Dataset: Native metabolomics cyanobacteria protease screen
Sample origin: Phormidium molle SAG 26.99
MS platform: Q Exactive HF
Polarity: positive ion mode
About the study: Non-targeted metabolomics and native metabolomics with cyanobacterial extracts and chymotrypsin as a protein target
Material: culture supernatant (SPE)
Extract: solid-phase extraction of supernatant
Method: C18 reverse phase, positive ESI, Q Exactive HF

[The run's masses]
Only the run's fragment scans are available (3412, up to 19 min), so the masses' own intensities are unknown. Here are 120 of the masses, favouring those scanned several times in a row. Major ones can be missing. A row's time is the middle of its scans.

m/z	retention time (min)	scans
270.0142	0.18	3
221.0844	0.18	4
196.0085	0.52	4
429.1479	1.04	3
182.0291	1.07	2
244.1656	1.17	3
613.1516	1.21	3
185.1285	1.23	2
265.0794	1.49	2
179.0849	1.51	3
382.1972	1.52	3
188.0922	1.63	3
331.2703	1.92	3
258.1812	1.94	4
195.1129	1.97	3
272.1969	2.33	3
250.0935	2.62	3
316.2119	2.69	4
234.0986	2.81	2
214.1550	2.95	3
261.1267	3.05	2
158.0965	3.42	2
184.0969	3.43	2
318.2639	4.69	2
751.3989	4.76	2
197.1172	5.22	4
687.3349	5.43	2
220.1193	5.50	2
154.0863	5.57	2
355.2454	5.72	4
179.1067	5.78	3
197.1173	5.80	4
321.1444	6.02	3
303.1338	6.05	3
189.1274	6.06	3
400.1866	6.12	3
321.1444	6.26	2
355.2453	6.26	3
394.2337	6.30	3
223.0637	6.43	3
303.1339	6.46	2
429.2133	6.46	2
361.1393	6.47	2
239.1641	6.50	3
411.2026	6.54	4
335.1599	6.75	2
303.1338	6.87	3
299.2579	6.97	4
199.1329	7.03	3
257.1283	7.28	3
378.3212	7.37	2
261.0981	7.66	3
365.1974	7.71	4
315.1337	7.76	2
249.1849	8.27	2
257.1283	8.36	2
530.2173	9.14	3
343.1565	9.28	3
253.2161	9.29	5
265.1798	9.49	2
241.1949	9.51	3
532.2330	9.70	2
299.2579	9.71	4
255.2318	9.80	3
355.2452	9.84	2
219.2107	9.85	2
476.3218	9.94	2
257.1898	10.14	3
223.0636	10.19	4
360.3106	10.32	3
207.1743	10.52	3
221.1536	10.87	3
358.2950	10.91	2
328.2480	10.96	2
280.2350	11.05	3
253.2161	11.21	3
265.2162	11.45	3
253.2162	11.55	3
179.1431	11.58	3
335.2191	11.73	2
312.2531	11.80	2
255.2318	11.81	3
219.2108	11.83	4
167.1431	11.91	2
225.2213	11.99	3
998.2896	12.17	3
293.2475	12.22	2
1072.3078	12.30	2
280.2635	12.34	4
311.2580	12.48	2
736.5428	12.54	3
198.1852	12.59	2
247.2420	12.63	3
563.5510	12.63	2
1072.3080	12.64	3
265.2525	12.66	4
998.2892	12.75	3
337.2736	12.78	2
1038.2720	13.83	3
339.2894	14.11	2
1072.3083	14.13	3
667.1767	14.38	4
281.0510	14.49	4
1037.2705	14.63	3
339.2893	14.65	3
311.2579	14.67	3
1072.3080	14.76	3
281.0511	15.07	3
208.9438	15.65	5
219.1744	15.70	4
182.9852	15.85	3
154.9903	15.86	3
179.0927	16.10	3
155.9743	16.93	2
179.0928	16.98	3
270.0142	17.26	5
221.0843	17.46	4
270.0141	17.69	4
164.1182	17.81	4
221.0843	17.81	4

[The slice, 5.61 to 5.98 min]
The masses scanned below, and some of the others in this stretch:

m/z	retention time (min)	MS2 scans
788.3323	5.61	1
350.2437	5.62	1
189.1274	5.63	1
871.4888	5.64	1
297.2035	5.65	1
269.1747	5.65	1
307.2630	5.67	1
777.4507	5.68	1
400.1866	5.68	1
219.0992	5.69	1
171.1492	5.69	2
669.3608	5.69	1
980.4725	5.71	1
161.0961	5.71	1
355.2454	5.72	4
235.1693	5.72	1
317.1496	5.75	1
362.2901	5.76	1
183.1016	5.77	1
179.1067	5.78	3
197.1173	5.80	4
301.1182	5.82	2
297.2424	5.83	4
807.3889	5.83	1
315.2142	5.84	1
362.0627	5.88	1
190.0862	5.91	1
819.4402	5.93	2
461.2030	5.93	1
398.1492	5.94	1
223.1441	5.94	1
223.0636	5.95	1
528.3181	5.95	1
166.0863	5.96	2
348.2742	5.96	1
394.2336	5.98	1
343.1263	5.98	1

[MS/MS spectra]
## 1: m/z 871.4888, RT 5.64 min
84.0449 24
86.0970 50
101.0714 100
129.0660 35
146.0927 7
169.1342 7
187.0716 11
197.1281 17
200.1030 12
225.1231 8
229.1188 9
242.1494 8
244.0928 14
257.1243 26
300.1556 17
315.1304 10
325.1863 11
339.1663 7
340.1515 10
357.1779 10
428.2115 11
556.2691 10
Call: Fragments with one fitting formula: 169.1342 C9H17N2O+, 146.0927 C5H12N3O2+, 129.0660 C5H9N2O2+, 101.0714 C4H9N2O+, 86.0970 C5H12N+, 84.0449 C4H6NO+. Often a marker: 86.0970 (leucine or isoleucine immonium), 84.0449 (glutamate or glutamine fragment); isomers are possible. No formula scored well. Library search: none.

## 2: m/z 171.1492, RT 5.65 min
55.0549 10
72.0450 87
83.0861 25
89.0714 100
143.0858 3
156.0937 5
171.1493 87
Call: Ion C9H19N2O+, likely [M+H]+ of C9H18N2O; structure open. Confidence 0.90.
Chance of each structure for C9H18N2O [M+H]+: 3-Cyclohexyl-1,1-dimethylurea, CN(C)C(=O)NC1CCCCC1 (0.28) | something else (0.72)
Peak assignments: 171.1493 precursor | 89.0714 C3H9N2O+ (loss of C6H10) | 83.0861 C6H11+ (loss of C3H8N2O) | 72.0450 C3H6NO+ (loss of C6H13N) | 55.0549 C4H7+

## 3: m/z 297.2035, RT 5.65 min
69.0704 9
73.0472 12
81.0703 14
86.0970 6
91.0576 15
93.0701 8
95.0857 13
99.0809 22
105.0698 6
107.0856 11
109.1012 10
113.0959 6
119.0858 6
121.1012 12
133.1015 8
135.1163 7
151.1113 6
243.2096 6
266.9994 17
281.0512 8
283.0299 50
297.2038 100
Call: Fragments with one fitting formula: 99.0809 C6H11O+, 95.0857 C7H11+, 93.0701 C7H9+, 86.0970 C5H12N+, 81.0703 C6H9+, 69.0704 C5H9+. No formula scored well. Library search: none.

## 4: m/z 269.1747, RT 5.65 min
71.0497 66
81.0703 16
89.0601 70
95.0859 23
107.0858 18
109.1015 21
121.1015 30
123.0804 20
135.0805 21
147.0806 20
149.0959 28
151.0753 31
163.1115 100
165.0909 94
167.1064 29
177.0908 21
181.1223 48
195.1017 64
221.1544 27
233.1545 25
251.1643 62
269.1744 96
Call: Composition C15H25O4+; not identified further. Confidence 0.99.
Peak assignments: 269.1744 precursor | 251.1643 C15H23O3+ (loss of H2O) | 233.1545 C15H21O2+ (loss of 2 H2O) | 221.1544 C14H21O2+ (loss of CH4O2) | 195.1017 C11H15O3+ (loss of C4H10O) | 181.1223 C11H17O2+ (loss of C4H8O2) | 167.1064 C10H15O2+ | 165.0909 C10H13O2+ | 163.1115 C11H15O+ | 151.0753 C9H11O2+ | 149.0959 C10H13O+ | 147.0806 C10H11O+ | 135.0805 C9H11O+ | 123.0804 C8H11O+ | 121.1015 C9H13+ | 109.1015 C8H13+ | 107.0858 C8H11+ | 95.0859 C7H11+ | 81.0703 C6H9+ | 71.0497 C4H7O+

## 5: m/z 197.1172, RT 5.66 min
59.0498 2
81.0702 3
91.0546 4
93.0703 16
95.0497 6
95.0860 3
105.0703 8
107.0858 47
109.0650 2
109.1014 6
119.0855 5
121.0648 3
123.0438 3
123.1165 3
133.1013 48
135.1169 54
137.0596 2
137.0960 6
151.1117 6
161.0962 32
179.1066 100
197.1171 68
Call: Neutral formula C11H16O3 ([M+H]+); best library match Loliolide, SMILES CC1(C)CC(O)CC2(C)OC(=O)C=C12. Belongs to Organoheterocyclic compounds / Benzofurans.
Peak assignments: 197.1171 precursor | 179.1066 C11H15O2+ (loss of H2O) | 161.0962 C11H13O+ (loss of 2 H2O) | 151.1117 C10H15O+ (loss of CH2O2) | 137.0960 C9H13O+ (loss of C2H4O2) | 137.0596 C8H9O2+ (loss of C3H8O) | 135.1169 C10H15+ (loss of CH2O3) | 133.1013 C10H13+ (loss of CH2O2 + H2O) | 123.1165 C9H15+ (loss of C2H2O3) | 123.0438 C7H7O2+ (loss of C4H10O) | 121.0648 C8H9O+ (loss of C3H8O2) | 119.0855 C9H11+ (loss of C2H6O3) | 109.1014 C8H13+ (loss of C3H4O3) | 109.0650 C7H9O+ (loss of C4H8O2) | 107.0858 C8H11+ (loss of C3H6O3) | 105.0703 C8H9+ (loss of C3H8O3) | 95.0860 C7H11+ | 95.0497 C6H7O+ | 93.0703 C7H9+ | 91.0546 C7H7+ | 81.0702 C6H9+

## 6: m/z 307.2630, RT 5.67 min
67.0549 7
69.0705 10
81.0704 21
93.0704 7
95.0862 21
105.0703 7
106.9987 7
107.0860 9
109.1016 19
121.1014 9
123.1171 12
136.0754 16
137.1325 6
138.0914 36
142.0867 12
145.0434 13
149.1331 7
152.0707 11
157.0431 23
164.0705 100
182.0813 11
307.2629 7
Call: Composition C20H35O2+; not identified further. Much of the strong signal is not assigned to this ion.

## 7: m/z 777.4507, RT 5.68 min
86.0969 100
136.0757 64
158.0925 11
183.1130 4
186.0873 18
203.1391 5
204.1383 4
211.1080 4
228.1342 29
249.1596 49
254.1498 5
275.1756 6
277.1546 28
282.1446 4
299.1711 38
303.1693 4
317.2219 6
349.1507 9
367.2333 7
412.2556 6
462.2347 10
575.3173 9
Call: Fragments with one fitting formula: 158.0925 C6H12N3O2+, 136.0757 C8H10NO+, 86.0969 C5H12N+. Often a marker: 136.0757 (tyrosine immonium), 86.0969 (leucine or isoleucine immonium); isomers are possible. No formula scored well. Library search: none.

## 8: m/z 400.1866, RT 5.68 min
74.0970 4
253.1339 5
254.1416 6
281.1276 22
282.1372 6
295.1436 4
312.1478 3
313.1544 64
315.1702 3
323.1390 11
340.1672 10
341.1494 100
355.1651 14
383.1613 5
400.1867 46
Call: Composition C21H26N3O5+; not identified further.

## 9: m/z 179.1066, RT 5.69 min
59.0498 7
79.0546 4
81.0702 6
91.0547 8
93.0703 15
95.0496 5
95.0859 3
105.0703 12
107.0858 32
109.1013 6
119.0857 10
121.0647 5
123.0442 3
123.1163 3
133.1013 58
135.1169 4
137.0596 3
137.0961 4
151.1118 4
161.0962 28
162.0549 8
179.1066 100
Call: Comes out with scan 5, and together they fit one molecule, C11H16O3, as [M+H]+ there and [M+H-H2O]+ here. The ion is then C11H15O2+.
Peak assignments: 179.1066 precursor | 161.0962 C11H13O+ (loss of H2O) | 151.1118 C10H15O+ (loss of CO) | 137.0961 C9H13O+ (loss of C2H2O) | 137.0596 C8H9O2+ (loss of C3H6) | 135.1169 C10H15+ (loss of CO2) | 133.1013 C10H13+ (loss of CH2O2) | 123.1163 C9H15+ (loss of C2O2) | 123.0442 C7H7O2+ (loss of C4H8) | 121.0647 C8H9O+ (loss of C3H6O) | 119.0857 C9H11+ (loss of C2H4O2) | 109.1013 C8H13+ (loss of C3H2O2) | 107.0858 C8H11+ (loss of C3H4O2) | 105.0703 C8H9+ (loss of C3H6O2) | 95.0859 C7H11+ (loss of C4H4O2) | 95.0496 C6H7O+ (loss of C5H8O) | 93.0703 C7H9+ (loss of C4H6O2) | 91.0547 C7H7+ (loss of C4H8O2) | 81.0702 C6H9+ (loss of C5H6O2) | 79.0546 C6H7+ | 59.0498 C3H7O+

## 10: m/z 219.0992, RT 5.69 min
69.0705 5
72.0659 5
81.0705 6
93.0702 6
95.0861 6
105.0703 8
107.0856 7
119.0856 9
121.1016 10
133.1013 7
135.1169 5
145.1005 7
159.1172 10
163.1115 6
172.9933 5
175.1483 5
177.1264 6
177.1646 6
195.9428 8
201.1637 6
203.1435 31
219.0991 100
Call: Composition C11H16NaO3+; not identified further. Another ion of the same compound would help confirm this.

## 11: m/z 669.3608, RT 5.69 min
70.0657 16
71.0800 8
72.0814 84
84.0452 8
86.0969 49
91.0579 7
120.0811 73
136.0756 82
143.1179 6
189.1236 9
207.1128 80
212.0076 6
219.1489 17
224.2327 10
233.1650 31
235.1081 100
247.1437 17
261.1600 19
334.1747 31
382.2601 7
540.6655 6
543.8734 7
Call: Fragments with one fitting formula: 143.1179 C7H15N2O+, 136.0756 C8H10NO+, 120.0811 C8H10N+, 86.0969 C5H12N+, 72.0814 C4H10N+, 70.0657 C4H8N+. Often a marker: 136.0756 (tyrosine immonium), 120.0811 (phenylalanine immonium), 86.0969 (leucine or isoleucine immonium); isomers are possible. No formula scored well. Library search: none.

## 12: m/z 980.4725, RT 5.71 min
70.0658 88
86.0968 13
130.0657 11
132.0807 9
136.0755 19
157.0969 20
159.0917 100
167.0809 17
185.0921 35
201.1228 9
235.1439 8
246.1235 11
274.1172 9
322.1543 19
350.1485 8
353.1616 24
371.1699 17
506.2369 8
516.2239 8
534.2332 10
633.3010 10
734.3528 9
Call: Fragments with one fitting formula: 159.0917 C10H11N2+, 132.0807 C9H10N+, 130.0657 C9H8N+, 86.0968 C5H12N+, 70.0658 C4H8N+. Often a marker: 159.0917 (tryptophan immonium), 70.0658 (proline immonium); isomers are possible. No formula scored well. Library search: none.

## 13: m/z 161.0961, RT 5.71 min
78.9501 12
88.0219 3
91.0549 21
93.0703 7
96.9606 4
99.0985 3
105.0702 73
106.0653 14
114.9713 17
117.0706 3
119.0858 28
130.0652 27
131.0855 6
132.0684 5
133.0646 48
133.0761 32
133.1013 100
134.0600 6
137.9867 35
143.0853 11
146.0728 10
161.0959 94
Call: Composition C11H13O+; not identified further. May be an in-source fragment. Confidence 1.00.
Peak assignments: 161.0959 precursor | 146.0728 C10H10O+• | 143.0853 C11H11+ (loss of H2O) | 133.1013 C10H13+ (loss of CO) | 133.0646 C9H9O+ (loss of C2H4) | 131.0855 C10H11+ (loss of CH2O) | 119.0858 C9H11+ (loss of C2H2O) | 105.0702 C8H9+ (loss of C3H4O) | 93.0703 C7H9+ (loss of C4H4O) | 91.0549 C7H7+ (loss of C4H6O)

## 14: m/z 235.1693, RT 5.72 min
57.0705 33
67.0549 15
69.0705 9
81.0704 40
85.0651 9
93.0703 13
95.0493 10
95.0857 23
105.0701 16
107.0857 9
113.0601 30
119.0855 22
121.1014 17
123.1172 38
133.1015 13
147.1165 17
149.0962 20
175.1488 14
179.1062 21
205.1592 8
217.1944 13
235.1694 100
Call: Composition C15H23O2+; not identified further. Confidence 1.00.
Chance of each structure for C15H22O2 [M+H]+: Polygodial, CC1(C)CCCC2(C)C(C=O)C(C=O)=CCC12 (0.12) | something else (0.88)
Peak assignments: 235.1694 precursor | 205.1592 C14H21O+ (loss of CH2O) | 179.1062 C11H15O2+ (loss of C4H8) | 175.1488 C13H19+ (loss of C2H4O2) | 149.0962 C10H13O+ (loss of C5H10O) | 147.1165 C11H15+ (loss of C4H8O2) | 133.1015 C10H13+ | 123.1172 C9H15+ | 121.1014 C9H13+ | 119.0855 C9H11+ | 113.0601 C6H9O2+ | 107.0857 C8H11+ | 105.0701 C8H9+ | 95.0857 C7H11+ | 95.0493 C6H7O+ | 93.0703 C7H9+ | 85.0651 C5H9O+ | 81.0704 C6H9+ | 69.0705 C5H9+ | 67.0549 C5H7+ | 57.0705 C4H9+

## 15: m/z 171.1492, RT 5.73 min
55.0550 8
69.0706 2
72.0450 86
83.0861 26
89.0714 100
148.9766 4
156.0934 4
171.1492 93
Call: Ion C9H19N2O+, likely [M+H]+ of C9H18N2O; structure open. Confidence 0.90.
Chance of each structure for C9H18N2O [M+H]+: 3-Cyclohexyl-1,1-dimethylurea, CN(C)C(=O)NC1CCCCC1 (0.28) | something else (0.72)
Peak assignments: 171.1492 precursor | 89.0714 C3H9N2O+ (loss of C6H10) | 83.0861 C6H11+ (loss of C3H8N2O) | 72.0450 C3H6NO+ (loss of C6H13N) | 55.0550 C4H7+

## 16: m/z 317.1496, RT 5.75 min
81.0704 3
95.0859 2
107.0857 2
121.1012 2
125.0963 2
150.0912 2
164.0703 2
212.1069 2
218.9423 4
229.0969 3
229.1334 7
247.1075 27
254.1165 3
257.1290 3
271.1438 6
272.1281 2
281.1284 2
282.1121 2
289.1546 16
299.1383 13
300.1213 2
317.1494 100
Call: Ion C17H21N2O4+, likely [M+H]+ of C17H20N2O4; structure open. Confidence 0.82.
Peak assignments: 317.1494 precursor | 289.1546 C16H21N2O3+ (loss of CO) | 281.1284 C17H17N2O2+ (loss of 2 H2O) | 272.1281 C16H18NO3+ (loss of CH3NO) | 257.1290 C15H17N2O2+ (loss of C2H4O2) | 247.1075 C13H15N2O3+ (loss of C4H6O) | 229.1334 C14H17N2O+ (loss of C3H4O3) | 229.0969 C13H13N2O2+ (loss of C4H8O2) | 212.1069 C14H14NO+ | 164.0703 C9H10NO2+ | 150.0912 C9H12NO+ | 125.0963 C8H13O+ | 121.1012 C9H13+ | 107.0857 C8H11+ | 95.0859 C7H11+ | 81.0704 C6H9+

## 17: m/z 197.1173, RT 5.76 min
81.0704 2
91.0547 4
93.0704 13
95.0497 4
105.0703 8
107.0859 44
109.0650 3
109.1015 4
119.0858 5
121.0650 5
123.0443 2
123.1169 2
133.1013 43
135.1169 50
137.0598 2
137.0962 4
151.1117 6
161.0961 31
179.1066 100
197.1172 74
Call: Putatively Loliolide (C11H16O3, [M+H]+): CC1(C)CC(O)CC2(C)OC(=O)C=C12. Belongs to Organoheterocyclic compounds / Benzofurans.
Peak assignments: 197.1172 precursor | 179.1066 C11H15O2+ (loss of H2O) | 161.0961 C11H13O+ (loss of 2 H2O) | 151.1117 C10H15O+ (loss of CH2O2) | 137.0962 C9H13O+ (loss of C2H4O2) | 137.0598 C8H9O2+ (loss of C3H8O) | 135.1169 C10H15+ (loss of CH2O3) | 133.1013 C10H13+ (loss of CH2O2 + H2O) | 123.1169 C9H15+ (loss of C2H2O3) | 123.0443 C7H7O2+ (loss of C4H10O) | 121.0650 C8H9O+ (loss of C3H8O2) | 119.0858 C9H11+ (loss of C2H6O3) | 109.1015 C8H13+ (loss of C3H4O3) | 109.0650 C7H9O+ (loss of C4H8O2) | 107.0859 C8H11+ (loss of C3H6O3) | 105.0703 C8H9+ (loss of C3H8O3) | 95.0497 C6H7O+ | 93.0704 C7H9+ | 91.0547 C7H7+ | 81.0704 C6H9+

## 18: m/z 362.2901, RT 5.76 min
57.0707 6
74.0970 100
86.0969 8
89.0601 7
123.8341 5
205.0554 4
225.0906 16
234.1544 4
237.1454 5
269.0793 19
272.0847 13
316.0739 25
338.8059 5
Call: Best ion formula, uncertain: C19H40NO5+. Confidence 0.86.
Peak assignments: 86.0969 C5H12N+ | 74.0970 C4H12N+ | 57.0707 C4H9+

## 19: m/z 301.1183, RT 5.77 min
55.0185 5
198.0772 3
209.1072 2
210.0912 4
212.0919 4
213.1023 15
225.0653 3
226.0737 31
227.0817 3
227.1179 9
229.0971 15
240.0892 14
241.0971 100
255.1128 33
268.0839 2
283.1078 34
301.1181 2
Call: Ion C16H17N2O4+, likely [M+H]+ of C16H16N2O4; structure open. Confidence 0.91.
Chance of each structure for C16H16N2O4 [M+H]+: C=CC1=C(C)C(=CC2=NC(=O)C(CCC(=O)O)=C2C)NC1=O (0.13) | something else (0.87)
Peak assignments: 301.1181 precursor | 283.1078 C16H15N2O3+ (loss of H2O) | 255.1128 C15H15N2O2+ (loss of CH2O2) | 241.0971 C14H13N2O2+ (loss of C2H4O2) | 240.0892 C14H12N2O2+• | 229.0971 C13H13N2O2+ (loss of C3H4O2) | 227.1179 C14H15N2O+ (loss of C2H2O3) | 226.0737 C13H10N2O2+• | 213.1023 C13H13N2O+ (loss of C3H4O3) | 212.0919 C10H14NO4+ (loss of C6H3N) | 210.0912 C14H12NO+ (loss of C2H5NO3) | 55.0185 C3H3O+

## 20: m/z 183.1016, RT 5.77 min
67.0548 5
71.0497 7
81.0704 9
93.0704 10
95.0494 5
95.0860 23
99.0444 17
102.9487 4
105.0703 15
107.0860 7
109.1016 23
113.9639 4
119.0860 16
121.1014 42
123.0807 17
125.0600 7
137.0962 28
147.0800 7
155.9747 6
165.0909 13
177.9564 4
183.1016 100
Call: Composition C10H15O3+; not identified further. Confidence 1.00.
Peak assignments: 183.1016 precursor | 165.0909 C10H13O2+ (loss of H2O) | 147.0800 C10H11O+ (loss of 2 H2O) | 137.0962 C9H13O+ (loss of CH2O2) | 125.0600 C7H9O2+ (loss of C3H6O) | 123.0807 C8H11O+ (loss of C2H4O2) | 121.1014 C9H13+ (loss of CH2O3) | 119.0860 C9H11+ (loss of CH2O2 + H2O) | 109.1016 C8H13+ (loss of C2H2O3) | 107.0860 C8H11+ (loss of C2H4O3) | 105.0703 C8H9+ (loss of C2H6O3) | 99.0444 C5H7O2+ (loss of C5H8O) | 95.0860 C7H11+ (loss of C3H4O3) | 95.0494 C6H7O+ (loss of C4H8O2) | 93.0704 C7H9+ (loss of C3H6O3) | 81.0704 C6H9+ | 71.0497 C4H7O+ | 67.0548 C5H7+

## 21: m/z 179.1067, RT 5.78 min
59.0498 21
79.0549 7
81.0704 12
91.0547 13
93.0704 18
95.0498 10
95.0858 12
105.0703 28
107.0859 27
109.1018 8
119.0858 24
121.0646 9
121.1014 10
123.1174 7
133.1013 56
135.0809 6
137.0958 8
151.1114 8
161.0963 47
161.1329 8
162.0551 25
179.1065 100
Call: Elutes with scan 5, and the two masses fit one molecule, C11H16O3, as [M+H]+ there and [M+H-H2O]+ here. That would make the ion C11H15O2+.
Peak assignments: 179.1065 precursor | 161.0963 C11H13O+ (loss of H2O) | 151.1114 C10H15O+ (loss of CO) | 137.0958 C9H13O+ (loss of C2H2O) | 135.0809 C9H11O+ (loss of C2H4O) | 133.1013 C10H13+ (loss of CH2O2) | 123.1174 C9H15+ (loss of C2O2) | 121.1014 C9H13+ (loss of C2H2O2) | 121.0646 C8H9O+ (loss of C3H6O) | 119.0858 C9H11+ (loss of C2H4O2) | 109.1018 C8H13+ (loss of C3H2O2) | 107.0859 C8H11+ (loss of C3H4O2) | 105.0703 C8H9+ (loss of C3H6O2) | 95.0858 C7H11+ (loss of C4H4O2) | 95.0498 C6H7O+ (loss of C5H8O) | 93.0704 C7H9+ (loss of C4H6O2) | 91.0547 C7H7+ (loss of C4H8O2) | 81.0704 C6H9+ (loss of C5H6O2) | 79.0549 C6H7+ | 59.0498 C3H7O+

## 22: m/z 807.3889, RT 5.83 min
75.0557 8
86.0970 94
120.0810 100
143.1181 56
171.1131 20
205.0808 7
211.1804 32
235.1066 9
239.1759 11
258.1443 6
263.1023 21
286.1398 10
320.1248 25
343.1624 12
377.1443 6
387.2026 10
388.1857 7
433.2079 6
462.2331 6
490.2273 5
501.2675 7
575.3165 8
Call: Fragments with one fitting formula: 171.1131 C8H15N2O2+, 143.1181 C7H15N2O+, 120.0810 C8H10N+, 86.0970 C5H12N+, 75.0557 C2H7N2O+. Often a marker: 120.0810 (phenylalanine immonium), 86.0970 (leucine or isoleucine immonium); isomers are possible. No formula scored well. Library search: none.

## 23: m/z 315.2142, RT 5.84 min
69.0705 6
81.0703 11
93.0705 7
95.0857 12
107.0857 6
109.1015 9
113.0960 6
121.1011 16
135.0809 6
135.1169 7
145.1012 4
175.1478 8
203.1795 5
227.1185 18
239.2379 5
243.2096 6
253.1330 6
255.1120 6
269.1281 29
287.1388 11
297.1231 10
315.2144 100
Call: Fragments with one fitting formula: 145.1012 C11H13+, 135.1169 C10H15+, 121.1011 C9H13+, 113.0960 C7H13O+, 109.1015 C8H13+, 107.0857 C8H11+, 95.0857 C7H11+, 93.0705 C7H9+, 81.0703 C6H9+, 69.0705 C5H9+. No formula scored well. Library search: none.

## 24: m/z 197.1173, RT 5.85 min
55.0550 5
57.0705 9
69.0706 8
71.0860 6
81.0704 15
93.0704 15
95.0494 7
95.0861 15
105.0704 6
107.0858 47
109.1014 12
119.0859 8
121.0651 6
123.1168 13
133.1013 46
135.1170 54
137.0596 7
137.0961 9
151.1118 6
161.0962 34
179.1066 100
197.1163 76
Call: Loliolide, C11H16O3, [M+H]+, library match (level 2). SMILES C1(O)CC(C)(C)C2=CC(=O)OC2(C)C1. Class: Benzofurans.
Peak assignments: 197.1163 precursor | 179.1066 C11H15O2+ (loss of H2O) | 161.0962 C11H13O+ (loss of 2 H2O) | 151.1118 C10H15O+ (loss of CH2O2) | 137.0961 C9H13O+ (loss of C2H4O2) | 137.0596 C8H9O2+ (loss of C3H8O) | 135.1170 C10H15+ (loss of CH2O3) | 133.1013 C10H13+ (loss of CH2O2 + H2O) | 123.1168 C9H15+ (loss of C2H2O3) | 121.0651 C8H9O+ (loss of C3H8O2) | 119.0859 C9H11+ (loss of C2H6O3) | 109.1014 C8H13+ (loss of C3H4O3) | 107.0858 C8H11+ (loss of C3H6O3) | 105.0704 C8H9+ (loss of C3H8O3) | 95.0861 C7H11+ | 95.0494 C6H7O+ | 93.0704 C7H9+ | 81.0704 C6H9+

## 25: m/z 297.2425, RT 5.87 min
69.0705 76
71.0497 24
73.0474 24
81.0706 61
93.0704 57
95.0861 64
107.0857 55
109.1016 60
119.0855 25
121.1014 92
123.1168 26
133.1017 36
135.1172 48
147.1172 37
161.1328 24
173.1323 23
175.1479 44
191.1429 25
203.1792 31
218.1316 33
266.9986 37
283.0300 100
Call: Ion C18H33O3+, likely [M+H]+ of C18H32O3; structure open. Confidence 0.86.
Peak assignments: 203.1792 C15H23+ | 161.1328 C12H17+ | 147.1172 C11H15+ | 135.1172 C10H15+ | 133.1017 C10H13+ | 123.1168 C9H15+ | 121.1014 C9H13+ | 119.0855 C9H11+ | 109.1016 C8H13+ | 107.0857 C8H11+ | 95.0861 C7H11+ | 93.0704 C7H9+ | 81.0706 C6H9+ | 71.0497 C4H7O+ | 69.0705 C5H9+

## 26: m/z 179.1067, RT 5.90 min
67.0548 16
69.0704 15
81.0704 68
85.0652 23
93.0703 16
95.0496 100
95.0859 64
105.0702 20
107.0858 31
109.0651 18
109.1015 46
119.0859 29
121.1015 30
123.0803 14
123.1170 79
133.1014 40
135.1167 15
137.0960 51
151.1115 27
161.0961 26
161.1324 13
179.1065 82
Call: This mass peaks at the same time as that of scan 5, and the two masses fit one molecule, C11H16O3, as [M+H]+ there and [M+H-H2O]+ here. That would make the ion C11H15O2+.
Peak assignments: 179.1065 precursor | 161.0961 C11H13O+ (loss of H2O) | 151.1115 C10H15O+ (loss of CO) | 137.0960 C9H13O+ (loss of C2H2O) | 135.1167 C10H15+ (loss of CO2) | 133.1014 C10H13+ (loss of CH2O2) | 123.1170 C9H15+ (loss of C2O2) | 123.0803 C8H11O+ (loss of C3H4O) | 121.1015 C9H13+ (loss of C2H2O2) | 119.0859 C9H11+ (loss of C2H4O2) | 109.1015 C8H13+ (loss of C3H2O2) | 109.0651 C7H9O+ (loss of C4H6O) | 107.0858 C8H11+ (loss of C3H4O2) | 105.0702 C8H9+ (loss of C3H6O2) | 95.0859 C7H11+ (loss of C4H4O2) | 95.0496 C6H7O+ (loss of C5H8O) | 93.0703 C7H9+ (loss of C4H6O2) | 85.0652 C5H9O+ (loss of C6H6O) | 81.0704 C6H9+ (loss of C5H6O2) | 69.0704 C5H9+ | 67.0548 C5H7+

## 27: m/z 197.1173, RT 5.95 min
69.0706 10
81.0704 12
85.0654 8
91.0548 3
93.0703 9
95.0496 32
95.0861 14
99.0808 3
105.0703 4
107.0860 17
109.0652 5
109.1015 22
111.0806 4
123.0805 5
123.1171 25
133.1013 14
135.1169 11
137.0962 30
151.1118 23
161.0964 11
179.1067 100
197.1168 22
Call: Level 3: C11H16O3 | [M+H]+ | Loliolide or isomer | CC1(C)CC(O)CC2(C)OC(=O)C=C12. Class: Organoheterocyclic compounds / Benzofurans.
Peak assignments: 197.1168 precursor | 179.1067 C11H15O2+ (loss of H2O) | 161.0964 C11H13O+ (loss of 2 H2O) | 151.1118 C10H15O+ (loss of CH2O2) | 137.0962 C9H13O+ (loss of C2H4O2) | 135.1169 C10H15+ (loss of CH2O3) | 133.1013 C10H13+ (loss of CH2O2 + H2O) | 123.1171 C9H15+ (loss of C2H2O3) | 123.0805 C8H11O+ (loss of C3H6O2) | 109.1015 C8H13+ (loss of C3H4O3) | 109.0652 C7H9O+ (loss of C4H8O2) | 107.0860 C8H11+ (loss of C3H6O3) | 105.0703 C8H9+ (loss of C3H8O3) | 95.0861 C7H11+ | 95.0496 C6H7O+ | 93.0703 C7H9+ | 91.0548 C7H7+ | 81.0704 C6H9+

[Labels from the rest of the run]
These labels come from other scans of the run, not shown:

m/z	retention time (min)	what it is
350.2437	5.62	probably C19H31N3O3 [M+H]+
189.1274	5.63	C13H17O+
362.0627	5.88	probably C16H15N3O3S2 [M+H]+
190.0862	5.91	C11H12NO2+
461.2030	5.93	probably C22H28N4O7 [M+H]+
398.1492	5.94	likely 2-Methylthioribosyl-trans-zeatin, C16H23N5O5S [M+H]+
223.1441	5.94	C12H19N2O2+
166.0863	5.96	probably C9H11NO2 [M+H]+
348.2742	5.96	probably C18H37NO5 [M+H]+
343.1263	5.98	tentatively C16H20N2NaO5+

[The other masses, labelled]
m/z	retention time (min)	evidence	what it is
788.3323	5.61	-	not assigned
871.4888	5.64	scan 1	not assigned
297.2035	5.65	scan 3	not assigned
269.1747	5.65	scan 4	C15H25O4+
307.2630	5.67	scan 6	probably C20H35O2+ (the spectrum may be mixed)
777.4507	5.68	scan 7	not assigned
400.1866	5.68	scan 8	probably C21H26N3O5+
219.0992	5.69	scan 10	probably C11H16NaO3+
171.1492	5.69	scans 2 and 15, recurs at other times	probably C9H18N2O [M+H]+ (perhaps background, or a peak's tail)
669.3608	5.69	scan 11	not assigned
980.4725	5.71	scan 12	not assigned
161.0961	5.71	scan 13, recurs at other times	C11H13O+ (perhaps background, or a peak's tail)
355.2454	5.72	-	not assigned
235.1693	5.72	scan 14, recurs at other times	C15H23O2+ (perhaps background, or a peak's tail)
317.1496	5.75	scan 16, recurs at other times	probably C17H20N2O4 [M+H]+ (perhaps background, or a peak's tail)
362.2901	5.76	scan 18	tentatively C19H40NO5+
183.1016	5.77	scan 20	C10H15O3+
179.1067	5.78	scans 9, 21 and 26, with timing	probably [M+H-H2O]+ of the molecule that gives 197.1173 (putatively Loliolide)
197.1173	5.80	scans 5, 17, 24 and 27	putatively Loliolide, C11H16O3 [M+H]+
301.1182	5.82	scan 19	probably C16H16N2O4 [M+H]+
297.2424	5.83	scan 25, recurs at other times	probably C18H32O3 [M+H]+ (perhaps background, or a peak's tail)
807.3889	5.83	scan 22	not assigned
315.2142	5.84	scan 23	not assigned
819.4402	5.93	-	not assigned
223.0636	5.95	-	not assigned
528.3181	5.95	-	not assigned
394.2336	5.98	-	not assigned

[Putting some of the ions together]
- At 5.80 min, 2 masses probably come from one molecule, putatively Loliolide (C11H16O3): 197.1173 [M+H]+ and 179.1067 [M+H-H2O]+.